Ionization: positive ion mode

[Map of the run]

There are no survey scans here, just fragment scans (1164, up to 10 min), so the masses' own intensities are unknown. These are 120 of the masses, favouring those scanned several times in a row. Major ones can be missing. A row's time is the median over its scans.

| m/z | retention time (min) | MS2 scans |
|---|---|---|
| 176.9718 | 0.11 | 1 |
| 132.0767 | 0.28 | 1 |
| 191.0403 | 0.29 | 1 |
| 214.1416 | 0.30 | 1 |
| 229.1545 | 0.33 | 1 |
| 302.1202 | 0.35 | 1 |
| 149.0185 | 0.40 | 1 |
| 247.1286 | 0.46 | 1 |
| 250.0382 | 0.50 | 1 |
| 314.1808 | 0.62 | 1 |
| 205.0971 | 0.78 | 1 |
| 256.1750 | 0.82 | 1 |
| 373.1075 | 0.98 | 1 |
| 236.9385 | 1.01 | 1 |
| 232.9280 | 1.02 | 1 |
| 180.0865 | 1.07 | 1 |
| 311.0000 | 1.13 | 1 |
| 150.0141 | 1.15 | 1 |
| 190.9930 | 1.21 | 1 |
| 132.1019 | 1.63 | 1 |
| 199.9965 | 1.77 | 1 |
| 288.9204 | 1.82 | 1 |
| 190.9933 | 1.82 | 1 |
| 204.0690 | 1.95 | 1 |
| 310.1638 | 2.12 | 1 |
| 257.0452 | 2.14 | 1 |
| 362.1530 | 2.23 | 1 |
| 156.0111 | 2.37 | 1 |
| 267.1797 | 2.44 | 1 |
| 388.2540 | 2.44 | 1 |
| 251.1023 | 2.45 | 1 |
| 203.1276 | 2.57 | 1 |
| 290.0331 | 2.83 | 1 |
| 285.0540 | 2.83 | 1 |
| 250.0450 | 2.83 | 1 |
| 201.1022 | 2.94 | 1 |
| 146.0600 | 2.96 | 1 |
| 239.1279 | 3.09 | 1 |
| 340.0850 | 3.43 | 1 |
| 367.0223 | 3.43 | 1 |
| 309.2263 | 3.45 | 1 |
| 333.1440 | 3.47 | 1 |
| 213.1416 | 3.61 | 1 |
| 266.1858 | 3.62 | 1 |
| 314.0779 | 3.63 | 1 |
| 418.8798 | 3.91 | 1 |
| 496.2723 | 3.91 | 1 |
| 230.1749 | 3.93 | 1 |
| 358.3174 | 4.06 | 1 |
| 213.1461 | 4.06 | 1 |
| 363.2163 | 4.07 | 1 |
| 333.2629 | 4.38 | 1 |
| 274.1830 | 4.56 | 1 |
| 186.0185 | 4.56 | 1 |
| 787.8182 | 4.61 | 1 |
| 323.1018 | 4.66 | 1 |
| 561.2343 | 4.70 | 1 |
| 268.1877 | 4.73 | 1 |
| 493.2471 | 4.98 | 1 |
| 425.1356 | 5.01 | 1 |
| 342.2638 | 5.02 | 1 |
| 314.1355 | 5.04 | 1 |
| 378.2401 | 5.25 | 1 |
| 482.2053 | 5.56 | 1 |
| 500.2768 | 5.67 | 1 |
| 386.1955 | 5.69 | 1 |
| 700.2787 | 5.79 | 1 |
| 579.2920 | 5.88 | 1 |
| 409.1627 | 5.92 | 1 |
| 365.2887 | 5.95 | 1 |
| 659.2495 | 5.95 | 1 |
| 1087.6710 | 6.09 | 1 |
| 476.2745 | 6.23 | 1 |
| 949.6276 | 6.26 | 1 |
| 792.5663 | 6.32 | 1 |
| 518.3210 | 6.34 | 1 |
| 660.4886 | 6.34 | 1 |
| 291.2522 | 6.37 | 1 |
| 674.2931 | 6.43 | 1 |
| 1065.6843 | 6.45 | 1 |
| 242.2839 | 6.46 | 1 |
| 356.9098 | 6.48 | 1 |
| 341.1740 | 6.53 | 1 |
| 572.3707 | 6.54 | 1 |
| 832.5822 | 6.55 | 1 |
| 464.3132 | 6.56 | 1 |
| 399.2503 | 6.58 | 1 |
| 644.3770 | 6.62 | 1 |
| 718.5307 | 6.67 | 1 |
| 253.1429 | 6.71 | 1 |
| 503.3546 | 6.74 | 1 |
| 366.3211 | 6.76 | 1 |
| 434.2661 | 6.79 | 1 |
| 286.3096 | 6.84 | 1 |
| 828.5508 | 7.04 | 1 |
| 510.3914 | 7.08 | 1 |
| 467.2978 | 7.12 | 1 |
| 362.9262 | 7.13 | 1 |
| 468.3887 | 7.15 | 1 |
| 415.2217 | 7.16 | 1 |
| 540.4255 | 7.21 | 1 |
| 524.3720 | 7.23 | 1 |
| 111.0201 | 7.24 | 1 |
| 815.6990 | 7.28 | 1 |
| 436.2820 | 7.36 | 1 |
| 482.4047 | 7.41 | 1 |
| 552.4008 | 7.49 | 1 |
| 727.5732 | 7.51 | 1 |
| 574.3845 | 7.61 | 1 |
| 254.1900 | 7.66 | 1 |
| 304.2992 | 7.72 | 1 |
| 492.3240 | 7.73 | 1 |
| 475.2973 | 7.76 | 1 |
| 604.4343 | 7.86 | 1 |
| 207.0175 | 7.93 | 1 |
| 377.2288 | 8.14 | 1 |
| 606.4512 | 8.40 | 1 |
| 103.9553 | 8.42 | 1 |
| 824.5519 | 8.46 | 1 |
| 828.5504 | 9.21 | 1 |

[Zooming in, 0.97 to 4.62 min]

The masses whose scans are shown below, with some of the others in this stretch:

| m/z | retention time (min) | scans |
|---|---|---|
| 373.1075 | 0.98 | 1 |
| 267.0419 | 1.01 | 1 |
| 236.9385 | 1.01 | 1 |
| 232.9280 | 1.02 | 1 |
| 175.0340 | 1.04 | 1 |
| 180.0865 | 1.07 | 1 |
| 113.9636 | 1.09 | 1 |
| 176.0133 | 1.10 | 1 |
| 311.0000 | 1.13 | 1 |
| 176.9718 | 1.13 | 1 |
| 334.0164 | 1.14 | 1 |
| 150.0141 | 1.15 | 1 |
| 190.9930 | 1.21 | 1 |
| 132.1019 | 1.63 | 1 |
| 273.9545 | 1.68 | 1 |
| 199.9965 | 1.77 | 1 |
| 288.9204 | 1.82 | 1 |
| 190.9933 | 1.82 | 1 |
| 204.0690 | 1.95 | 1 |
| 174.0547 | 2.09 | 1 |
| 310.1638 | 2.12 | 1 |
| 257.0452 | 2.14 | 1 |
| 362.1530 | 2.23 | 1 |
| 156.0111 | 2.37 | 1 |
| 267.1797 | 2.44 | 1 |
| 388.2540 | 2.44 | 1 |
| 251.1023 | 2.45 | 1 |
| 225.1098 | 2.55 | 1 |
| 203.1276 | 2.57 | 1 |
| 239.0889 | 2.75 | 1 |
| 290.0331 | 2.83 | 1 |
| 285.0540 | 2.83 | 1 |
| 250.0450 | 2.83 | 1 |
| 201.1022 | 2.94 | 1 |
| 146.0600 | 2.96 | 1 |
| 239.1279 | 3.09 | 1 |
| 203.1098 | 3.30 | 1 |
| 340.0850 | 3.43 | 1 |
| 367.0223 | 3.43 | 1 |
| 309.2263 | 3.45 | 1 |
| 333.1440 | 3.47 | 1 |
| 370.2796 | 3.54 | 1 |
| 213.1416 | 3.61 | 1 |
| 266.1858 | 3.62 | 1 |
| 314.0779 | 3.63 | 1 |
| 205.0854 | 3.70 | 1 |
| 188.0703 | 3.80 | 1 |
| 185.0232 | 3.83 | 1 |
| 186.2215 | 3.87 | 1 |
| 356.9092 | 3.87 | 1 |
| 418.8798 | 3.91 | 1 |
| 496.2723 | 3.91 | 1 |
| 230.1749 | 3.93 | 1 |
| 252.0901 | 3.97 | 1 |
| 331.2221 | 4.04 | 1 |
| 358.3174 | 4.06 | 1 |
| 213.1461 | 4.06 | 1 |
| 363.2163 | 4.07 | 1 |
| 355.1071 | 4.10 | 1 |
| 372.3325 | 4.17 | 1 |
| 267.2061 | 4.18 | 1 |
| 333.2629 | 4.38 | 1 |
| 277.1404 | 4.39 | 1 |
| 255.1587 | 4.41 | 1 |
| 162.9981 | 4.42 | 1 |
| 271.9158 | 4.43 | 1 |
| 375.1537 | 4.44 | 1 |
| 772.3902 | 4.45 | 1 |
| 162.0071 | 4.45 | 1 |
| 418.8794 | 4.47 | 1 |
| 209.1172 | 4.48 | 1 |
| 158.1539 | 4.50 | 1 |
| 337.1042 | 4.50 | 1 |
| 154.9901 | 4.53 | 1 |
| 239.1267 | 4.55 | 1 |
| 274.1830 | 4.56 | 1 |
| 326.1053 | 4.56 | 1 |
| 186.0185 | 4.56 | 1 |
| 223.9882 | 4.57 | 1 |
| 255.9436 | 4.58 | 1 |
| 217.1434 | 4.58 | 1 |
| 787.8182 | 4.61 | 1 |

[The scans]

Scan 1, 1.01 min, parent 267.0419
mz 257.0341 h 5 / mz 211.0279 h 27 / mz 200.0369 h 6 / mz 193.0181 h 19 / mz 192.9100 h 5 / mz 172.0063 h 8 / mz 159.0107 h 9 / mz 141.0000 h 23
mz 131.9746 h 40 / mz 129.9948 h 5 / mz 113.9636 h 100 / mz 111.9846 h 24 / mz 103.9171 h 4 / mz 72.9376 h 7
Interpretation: Probably not a sample metabolite as such: iron adduct ion, FeC10H15N2O3+.

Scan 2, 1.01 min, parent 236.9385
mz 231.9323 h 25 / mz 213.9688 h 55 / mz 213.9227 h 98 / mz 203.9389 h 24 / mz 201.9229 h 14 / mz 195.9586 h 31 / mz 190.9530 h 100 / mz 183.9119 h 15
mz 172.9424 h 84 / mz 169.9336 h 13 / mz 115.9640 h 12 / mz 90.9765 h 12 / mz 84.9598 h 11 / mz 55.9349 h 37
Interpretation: Reads as inorganic or metal-containing ion.

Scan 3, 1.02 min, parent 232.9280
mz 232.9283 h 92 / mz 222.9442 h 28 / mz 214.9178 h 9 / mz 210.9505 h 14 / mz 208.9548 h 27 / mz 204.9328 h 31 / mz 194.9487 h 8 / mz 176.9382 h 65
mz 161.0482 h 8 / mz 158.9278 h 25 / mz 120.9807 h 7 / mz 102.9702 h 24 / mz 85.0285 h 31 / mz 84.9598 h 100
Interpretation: Reads as inorganic or metal-containing ion.

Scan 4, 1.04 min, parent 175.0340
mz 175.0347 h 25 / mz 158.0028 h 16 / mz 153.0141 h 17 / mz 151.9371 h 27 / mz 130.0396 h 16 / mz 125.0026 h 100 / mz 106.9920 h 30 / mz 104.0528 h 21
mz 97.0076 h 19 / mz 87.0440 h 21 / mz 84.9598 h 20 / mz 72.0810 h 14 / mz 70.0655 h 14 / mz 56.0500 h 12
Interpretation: Reads as inorganic or metal-containing ion. A better scan would help confirm this.

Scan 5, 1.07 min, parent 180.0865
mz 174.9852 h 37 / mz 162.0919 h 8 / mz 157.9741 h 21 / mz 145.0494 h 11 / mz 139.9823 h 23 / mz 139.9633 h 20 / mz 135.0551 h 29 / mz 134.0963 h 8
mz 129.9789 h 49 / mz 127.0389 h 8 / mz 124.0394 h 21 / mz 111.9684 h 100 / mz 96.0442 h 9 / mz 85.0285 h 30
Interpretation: Best ion formula, uncertain: C6H14NO5+. Some main peaks are unassigned, so the spectrum may be mixed.

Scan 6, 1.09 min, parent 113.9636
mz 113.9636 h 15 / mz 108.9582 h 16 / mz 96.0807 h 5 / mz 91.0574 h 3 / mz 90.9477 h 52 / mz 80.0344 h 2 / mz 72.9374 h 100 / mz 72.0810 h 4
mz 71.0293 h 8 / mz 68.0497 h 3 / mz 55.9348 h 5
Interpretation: Probably not a sample metabolite as such: iron adduct ion, FeC2H4NO+.

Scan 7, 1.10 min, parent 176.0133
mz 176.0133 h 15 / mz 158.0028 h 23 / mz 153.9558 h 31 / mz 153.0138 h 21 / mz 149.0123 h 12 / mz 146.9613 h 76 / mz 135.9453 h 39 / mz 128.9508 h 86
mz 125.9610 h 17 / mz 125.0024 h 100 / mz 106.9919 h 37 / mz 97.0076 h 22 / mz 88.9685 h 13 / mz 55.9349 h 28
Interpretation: Probably not a sample metabolite as such: iron adduct ion, FeC5H12O3+. A better scan would help confirm this.

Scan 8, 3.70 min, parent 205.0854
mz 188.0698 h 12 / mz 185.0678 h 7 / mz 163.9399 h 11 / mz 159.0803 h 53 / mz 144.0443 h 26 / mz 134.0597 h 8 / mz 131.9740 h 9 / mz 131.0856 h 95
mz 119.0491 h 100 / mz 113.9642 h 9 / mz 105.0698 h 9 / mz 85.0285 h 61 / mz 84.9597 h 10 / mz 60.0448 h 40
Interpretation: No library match. No formula scored well. Mass differences fit CH2O2 to 159.0803, C2H2O3 to 131.0856. Low-mass fragments fit 131.0856 C10H11+, 105.0698 C8H9+, 85.0285 C4H5O2+, 60.0448 C2H6NO+.

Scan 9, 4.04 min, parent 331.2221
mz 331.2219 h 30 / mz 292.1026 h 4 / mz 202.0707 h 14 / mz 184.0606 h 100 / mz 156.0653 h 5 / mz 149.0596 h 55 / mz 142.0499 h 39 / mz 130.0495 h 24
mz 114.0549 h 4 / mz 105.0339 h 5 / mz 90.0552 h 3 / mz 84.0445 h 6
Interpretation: Ion C16H31N2O5+, likely [M+H]+ of C16H30N2O5; structure open. A better scan would help confirm this.
Peaks:
  84.0445 C4H6NO+
  105.0339 C7H5O+
  130.0495 C5H8NO3+
  142.0499 C6H8NO3+
  149.0596 C9H9O2+
  156.0653 C7H10NO3+
  202.0707 C8H12NO5+
  331.2219 precursor

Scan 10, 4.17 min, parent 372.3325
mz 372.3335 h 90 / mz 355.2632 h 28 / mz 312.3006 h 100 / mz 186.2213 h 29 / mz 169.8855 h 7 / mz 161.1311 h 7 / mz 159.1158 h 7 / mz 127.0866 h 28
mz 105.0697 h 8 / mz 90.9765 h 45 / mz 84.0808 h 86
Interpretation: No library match. No formula scored well. Low-mass fragments fit 127.0866 C6H11N2O+, 105.0697 C8H9+, 84.0808 C5H10N+. Often a marker: 84.0808 (lysine or pipecolate immonium); isomers are possible.

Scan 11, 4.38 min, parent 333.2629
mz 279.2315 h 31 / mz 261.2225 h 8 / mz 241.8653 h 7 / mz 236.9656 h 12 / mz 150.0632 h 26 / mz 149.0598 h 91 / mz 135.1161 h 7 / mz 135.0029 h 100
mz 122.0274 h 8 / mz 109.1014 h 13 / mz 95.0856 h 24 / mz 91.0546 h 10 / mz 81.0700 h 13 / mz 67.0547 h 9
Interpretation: Ion C18H37O5+, likely [M+H]+ of C18H36O5; structure open.

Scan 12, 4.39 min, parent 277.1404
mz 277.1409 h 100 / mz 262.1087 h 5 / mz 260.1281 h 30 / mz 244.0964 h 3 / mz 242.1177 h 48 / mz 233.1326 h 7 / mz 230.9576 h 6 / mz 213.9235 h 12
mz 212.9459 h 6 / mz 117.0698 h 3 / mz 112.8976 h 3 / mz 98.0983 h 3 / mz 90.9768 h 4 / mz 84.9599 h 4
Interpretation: Ion formula C14H22NaO4+; adduct and structure open. Another ion of the same compound would help confirm this.

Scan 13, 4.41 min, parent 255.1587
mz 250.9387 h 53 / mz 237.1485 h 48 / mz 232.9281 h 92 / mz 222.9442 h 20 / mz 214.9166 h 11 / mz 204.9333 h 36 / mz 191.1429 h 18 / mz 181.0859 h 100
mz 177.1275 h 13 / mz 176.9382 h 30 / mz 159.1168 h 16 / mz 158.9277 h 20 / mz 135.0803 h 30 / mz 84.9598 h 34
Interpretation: Ion C14H23O4+, likely [M+H]+ of C14H22O4; structure open. Some main peaks are unassigned, so the spectrum may be mixed.

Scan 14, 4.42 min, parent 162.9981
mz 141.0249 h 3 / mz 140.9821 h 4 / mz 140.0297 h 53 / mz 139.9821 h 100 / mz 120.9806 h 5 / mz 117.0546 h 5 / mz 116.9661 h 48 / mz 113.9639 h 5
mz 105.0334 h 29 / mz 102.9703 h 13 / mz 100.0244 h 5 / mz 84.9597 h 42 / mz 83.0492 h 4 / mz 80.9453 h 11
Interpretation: Reads as inorganic or metal-containing ion. A better scan would help confirm this.

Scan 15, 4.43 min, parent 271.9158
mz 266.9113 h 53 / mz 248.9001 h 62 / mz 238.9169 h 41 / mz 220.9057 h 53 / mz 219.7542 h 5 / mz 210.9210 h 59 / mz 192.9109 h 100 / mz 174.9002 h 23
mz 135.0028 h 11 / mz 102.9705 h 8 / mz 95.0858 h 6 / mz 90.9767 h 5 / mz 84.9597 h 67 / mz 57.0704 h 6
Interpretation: Reads as inorganic or metal-containing ion.

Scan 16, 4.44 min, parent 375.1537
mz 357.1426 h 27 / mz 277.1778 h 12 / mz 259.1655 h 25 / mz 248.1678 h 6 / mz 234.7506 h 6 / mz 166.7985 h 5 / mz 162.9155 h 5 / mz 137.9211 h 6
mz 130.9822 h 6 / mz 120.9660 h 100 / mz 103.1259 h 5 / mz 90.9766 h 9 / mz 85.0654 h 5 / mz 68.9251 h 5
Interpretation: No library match. No formula scored well. Mass differences fit H2O to 357.1426, H3PO4 to 277.1778.

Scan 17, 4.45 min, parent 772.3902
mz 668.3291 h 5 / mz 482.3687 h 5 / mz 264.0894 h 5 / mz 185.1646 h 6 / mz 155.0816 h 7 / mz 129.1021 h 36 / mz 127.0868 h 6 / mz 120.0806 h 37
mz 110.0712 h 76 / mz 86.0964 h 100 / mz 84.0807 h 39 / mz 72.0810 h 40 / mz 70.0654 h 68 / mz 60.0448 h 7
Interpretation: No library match. No formula scored well. Low-mass fragments fit 155.0816 C7H11N2O2+, 129.1021 C6H13N2O+, 127.0868 C6H11N2O+, 120.0806 C8H10N+, 110.0712 C5H8N3+, 86.0964 C5H12N+, 84.0807 C5H10N+, 72.0810 C4H10N+, 70.0654 C4H8N+, 60.0448 C2H6NO+. Often a marker: 120.0806 (phenylalanine immonium), 110.0712 (histidine immonium), 86.0964 (leucine or isoleucine immonium); isomers are possible.

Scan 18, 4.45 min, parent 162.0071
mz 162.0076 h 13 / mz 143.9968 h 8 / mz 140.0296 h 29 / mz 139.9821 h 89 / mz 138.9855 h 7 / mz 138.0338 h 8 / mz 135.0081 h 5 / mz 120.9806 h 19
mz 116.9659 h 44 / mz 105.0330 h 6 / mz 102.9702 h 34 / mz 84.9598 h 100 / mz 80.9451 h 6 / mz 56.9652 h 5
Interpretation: Reads as inorganic or metal-containing ion.

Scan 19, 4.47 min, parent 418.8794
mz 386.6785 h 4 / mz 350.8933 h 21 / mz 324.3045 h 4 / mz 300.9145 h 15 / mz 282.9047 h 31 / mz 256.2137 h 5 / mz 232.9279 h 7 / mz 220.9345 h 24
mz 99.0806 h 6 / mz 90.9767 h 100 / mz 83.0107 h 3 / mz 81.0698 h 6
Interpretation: Reads as inorganic or metal-containing ion.

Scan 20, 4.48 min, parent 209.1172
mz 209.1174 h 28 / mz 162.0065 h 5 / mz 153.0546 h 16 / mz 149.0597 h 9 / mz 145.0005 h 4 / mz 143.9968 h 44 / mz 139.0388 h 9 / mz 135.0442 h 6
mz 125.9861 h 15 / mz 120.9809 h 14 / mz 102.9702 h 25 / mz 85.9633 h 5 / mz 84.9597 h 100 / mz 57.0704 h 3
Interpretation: Best ion formula, uncertain: C12H17O3+. Another ion of the same compound would help confirm this. Some main peaks are unassigned, so the spectrum may be mixed.

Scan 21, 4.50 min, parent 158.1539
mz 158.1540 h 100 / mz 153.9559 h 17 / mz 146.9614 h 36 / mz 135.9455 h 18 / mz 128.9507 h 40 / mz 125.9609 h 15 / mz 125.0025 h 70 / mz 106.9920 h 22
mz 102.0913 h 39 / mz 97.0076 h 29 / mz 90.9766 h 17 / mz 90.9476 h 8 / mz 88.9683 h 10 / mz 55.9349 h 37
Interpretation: Ion C9H20NO+, likely [M+H]+ of C9H19NO; structure open. Some main peaks are unassigned, so the spectrum may be mixed.

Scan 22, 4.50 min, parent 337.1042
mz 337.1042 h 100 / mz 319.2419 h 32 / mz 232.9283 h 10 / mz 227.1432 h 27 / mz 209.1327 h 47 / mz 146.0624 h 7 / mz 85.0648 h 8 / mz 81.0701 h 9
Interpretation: Best ion formula, uncertain: C18H18NaO5+. A better scan would help confirm this.

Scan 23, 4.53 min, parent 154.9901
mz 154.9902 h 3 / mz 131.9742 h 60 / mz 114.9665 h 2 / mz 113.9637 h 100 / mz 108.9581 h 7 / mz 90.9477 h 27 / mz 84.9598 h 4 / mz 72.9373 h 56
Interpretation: Reads as inorganic or metal-containing ion.

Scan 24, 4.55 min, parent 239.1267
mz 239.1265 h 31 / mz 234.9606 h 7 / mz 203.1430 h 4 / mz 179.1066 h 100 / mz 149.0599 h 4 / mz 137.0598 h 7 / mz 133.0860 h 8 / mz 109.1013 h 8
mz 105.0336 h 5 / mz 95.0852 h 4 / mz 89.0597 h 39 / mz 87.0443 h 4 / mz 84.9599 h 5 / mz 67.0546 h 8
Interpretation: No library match. Tentative formulas, best first: C13H19O4+ 0.31. Mass differences fit C2H4O2 to 179.1066. Low-mass fragments fit 137.0598 C8H9O2+, 133.0860 C6H13O3+, 109.1013 C8H13+, 89.0597 C4H9O2+, 67.0546 C5H7+. Often a marker: 89.0597 (polyethylene glycol unit); isomers are possible.

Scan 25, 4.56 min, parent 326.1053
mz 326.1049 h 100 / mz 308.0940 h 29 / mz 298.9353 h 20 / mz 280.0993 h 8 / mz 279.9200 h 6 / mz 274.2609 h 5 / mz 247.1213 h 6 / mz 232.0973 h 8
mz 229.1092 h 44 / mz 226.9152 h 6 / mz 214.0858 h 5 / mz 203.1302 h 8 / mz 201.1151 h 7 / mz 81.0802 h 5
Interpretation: Ion C15H20NO5S+, likely [M+H]+ of C15H19NO5S; structure open.
Peaks:
  201.1151 C13H15NO+•
  203.1302 C13H17NO+•
  214.0858 C13H12NO2+
  229.1092 C14H15NO2+•
  232.0973 C13H14NO3+
  280.0993 C14H18NO3S+
  308.0940 C15H18NO4S+
  326.1049 precursor

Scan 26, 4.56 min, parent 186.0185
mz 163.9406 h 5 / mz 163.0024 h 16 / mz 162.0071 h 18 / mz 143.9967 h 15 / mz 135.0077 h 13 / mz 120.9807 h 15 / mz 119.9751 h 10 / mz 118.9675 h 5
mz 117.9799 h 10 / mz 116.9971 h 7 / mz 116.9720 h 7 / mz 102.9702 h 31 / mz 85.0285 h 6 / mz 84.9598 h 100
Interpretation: Probably not a sample metabolite as such: calcium adduct ion, CaC4H8N3O3+.

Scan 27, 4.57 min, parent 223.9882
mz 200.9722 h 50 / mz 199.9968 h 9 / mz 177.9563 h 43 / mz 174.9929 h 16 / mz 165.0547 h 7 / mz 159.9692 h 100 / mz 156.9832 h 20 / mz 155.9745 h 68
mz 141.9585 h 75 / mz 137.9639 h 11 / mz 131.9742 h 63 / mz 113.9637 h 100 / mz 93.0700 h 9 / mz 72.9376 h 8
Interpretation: Reads as inorganic or metal-containing ion.

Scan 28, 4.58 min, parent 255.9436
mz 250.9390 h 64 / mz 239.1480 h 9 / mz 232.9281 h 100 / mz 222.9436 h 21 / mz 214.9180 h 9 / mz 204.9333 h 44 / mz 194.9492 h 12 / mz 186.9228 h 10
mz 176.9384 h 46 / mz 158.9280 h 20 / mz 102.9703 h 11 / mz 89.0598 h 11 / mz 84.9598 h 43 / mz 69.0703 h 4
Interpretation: Reads as inorganic or metal-containing ion.

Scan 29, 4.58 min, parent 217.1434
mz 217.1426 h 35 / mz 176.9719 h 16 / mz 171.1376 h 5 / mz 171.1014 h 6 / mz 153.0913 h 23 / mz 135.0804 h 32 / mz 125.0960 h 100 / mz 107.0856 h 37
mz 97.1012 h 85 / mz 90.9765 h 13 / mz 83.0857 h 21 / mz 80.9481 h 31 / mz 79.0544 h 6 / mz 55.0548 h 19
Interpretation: [M+H]+ of C11H20O4; best candidate, uncertain: azelaic acid monoethyl ester, CCOC(=O)CCCCCCCC(=O)O.
Chance of each structure for C11H20O4 [M+H]+:
  azelaic acid monoethyl ester, CCOC(=O)CCCCCCCC(=O)O 0.52
  Undecanedioic acid, O=C(O)CCCCCCCCCC(=O)O 0.03
  something else 0.45
Peaks:
  55.0548 C4H7+
  79.0544 C6H7+
  83.0857 C6H11+
  97.1012 C7H13+
  107.0856 C8H11+
  125.0960 C8H13O+
  135.0804 C9H11O+
  153.0913 C9H13O2+
  171.1014 C9H15O3+
  171.1376 C10H19O2+
  217.1426 precursor

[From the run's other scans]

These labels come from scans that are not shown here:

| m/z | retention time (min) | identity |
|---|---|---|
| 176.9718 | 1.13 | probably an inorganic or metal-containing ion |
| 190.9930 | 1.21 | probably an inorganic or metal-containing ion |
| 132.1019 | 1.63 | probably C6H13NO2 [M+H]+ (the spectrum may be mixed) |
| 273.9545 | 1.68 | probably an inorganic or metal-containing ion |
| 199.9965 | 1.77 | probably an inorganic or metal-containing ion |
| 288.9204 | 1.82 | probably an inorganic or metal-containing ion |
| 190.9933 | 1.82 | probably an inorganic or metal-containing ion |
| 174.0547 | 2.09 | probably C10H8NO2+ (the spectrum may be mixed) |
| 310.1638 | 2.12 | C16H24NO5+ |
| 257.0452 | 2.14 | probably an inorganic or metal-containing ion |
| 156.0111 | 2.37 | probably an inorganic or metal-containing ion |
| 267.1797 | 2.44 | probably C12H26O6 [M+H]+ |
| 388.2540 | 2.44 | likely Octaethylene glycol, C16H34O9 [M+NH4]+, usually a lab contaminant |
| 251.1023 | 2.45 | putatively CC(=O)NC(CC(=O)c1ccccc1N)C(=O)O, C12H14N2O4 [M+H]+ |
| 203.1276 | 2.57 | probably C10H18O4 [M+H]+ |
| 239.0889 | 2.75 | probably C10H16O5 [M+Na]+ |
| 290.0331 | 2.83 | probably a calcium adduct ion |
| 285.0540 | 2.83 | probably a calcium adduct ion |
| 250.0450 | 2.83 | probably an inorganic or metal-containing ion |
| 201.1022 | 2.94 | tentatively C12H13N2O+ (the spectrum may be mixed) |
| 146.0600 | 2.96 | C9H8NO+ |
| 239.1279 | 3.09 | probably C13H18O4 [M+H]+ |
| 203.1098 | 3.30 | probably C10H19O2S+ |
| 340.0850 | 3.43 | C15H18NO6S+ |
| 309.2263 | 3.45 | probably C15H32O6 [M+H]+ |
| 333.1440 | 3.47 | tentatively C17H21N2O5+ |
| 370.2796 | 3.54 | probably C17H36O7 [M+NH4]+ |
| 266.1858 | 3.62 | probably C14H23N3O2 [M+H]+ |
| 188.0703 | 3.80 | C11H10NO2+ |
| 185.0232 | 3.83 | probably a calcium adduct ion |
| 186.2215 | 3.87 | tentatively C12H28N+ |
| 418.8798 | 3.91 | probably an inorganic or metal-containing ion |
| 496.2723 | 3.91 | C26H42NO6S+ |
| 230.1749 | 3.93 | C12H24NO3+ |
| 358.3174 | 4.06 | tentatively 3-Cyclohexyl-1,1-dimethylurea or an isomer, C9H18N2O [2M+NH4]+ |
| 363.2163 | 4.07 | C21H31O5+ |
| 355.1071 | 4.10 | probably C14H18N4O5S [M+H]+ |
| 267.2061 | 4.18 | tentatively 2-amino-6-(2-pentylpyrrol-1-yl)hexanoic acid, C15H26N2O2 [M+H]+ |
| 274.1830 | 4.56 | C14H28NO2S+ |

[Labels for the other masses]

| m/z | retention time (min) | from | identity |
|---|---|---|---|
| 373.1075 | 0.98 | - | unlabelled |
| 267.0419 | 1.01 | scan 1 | probably an iron adduct ion |
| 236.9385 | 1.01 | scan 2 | probably an inorganic or metal-containing ion |
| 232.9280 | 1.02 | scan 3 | probably an inorganic or metal-containing ion |
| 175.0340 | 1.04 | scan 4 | probably an inorganic or metal-containing ion |
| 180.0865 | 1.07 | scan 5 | tentatively C6H14NO5+ (the spectrum may be mixed) |
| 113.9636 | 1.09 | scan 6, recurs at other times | probably an iron adduct ion (perhaps background, or a peak's tail) |
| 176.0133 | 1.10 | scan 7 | probably an iron adduct ion |
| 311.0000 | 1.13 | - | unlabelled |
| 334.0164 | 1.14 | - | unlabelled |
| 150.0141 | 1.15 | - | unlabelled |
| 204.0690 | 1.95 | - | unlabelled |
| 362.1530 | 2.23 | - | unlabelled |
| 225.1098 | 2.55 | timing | probably [M+Na]+ of the molecule that gives 203.1276 (C10H18O4) |
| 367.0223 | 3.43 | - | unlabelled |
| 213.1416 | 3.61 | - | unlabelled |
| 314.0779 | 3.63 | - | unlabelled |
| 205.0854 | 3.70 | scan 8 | unlabelled |
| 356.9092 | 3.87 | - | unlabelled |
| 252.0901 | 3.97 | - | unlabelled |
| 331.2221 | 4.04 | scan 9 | probably C16H30N2O5 [M+H]+ |
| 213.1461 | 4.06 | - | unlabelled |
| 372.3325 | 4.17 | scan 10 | unlabelled |
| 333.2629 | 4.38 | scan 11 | probably C18H36O5 [M+H]+ |
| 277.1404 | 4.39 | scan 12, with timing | probably [M+Na]+ of the molecule that gives 255.1587 (C14H22O4) |
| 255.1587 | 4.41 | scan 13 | probably C14H22O4 [M+H]+ (the spectrum may be mixed) |
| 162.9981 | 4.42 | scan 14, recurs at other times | probably an inorganic or metal-containing ion (perhaps background, or a peak's tail) |
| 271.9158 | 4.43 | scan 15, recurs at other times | probably an inorganic or metal-containing ion (perhaps background, or a peak's tail) |
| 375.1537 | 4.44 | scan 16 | unlabelled |
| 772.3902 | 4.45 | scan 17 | unlabelled |
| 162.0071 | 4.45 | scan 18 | probably an inorganic or metal-containing ion |
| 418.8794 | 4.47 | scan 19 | probably an inorganic or metal-containing ion |
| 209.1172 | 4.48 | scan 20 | tentatively C12H17O3+ (the spectrum may be mixed) |
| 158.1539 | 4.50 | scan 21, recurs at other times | probably C9H19NO [M+H]+ (the spectrum may be mixed) (perhaps background, or a peak's tail) |
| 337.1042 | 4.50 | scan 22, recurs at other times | tentatively C18H18NaO5+ (perhaps background, or a peak's tail) |
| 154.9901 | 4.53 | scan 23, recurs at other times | probably an inorganic or metal-containing ion (perhaps background, or a peak's tail) |
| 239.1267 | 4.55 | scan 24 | unlabelled |
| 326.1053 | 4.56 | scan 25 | probably C15H19NO5S [M+H]+ |
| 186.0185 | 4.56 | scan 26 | probably a calcium adduct ion |
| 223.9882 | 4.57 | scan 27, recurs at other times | probably an inorganic or metal-containing ion (perhaps background, or a peak's tail) |
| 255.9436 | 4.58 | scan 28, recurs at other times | probably an inorganic or metal-containing ion (perhaps background, or a peak's tail) |
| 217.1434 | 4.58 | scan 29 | tentatively azelaic acid monoethyl ester, C11H20O4 [M+H]+ |
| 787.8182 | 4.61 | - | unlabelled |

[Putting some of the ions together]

- At 2.57 min, 2 masses probably come from one molecule, C10H18O4: 203.1276 [M+H]+ and 225.1098 [M+Na]+.
- At 4.41 min, 2 masses probably come from one molecule, C14H22O4: 255.1587 [M+H]+ and 277.1404 [M+Na]+.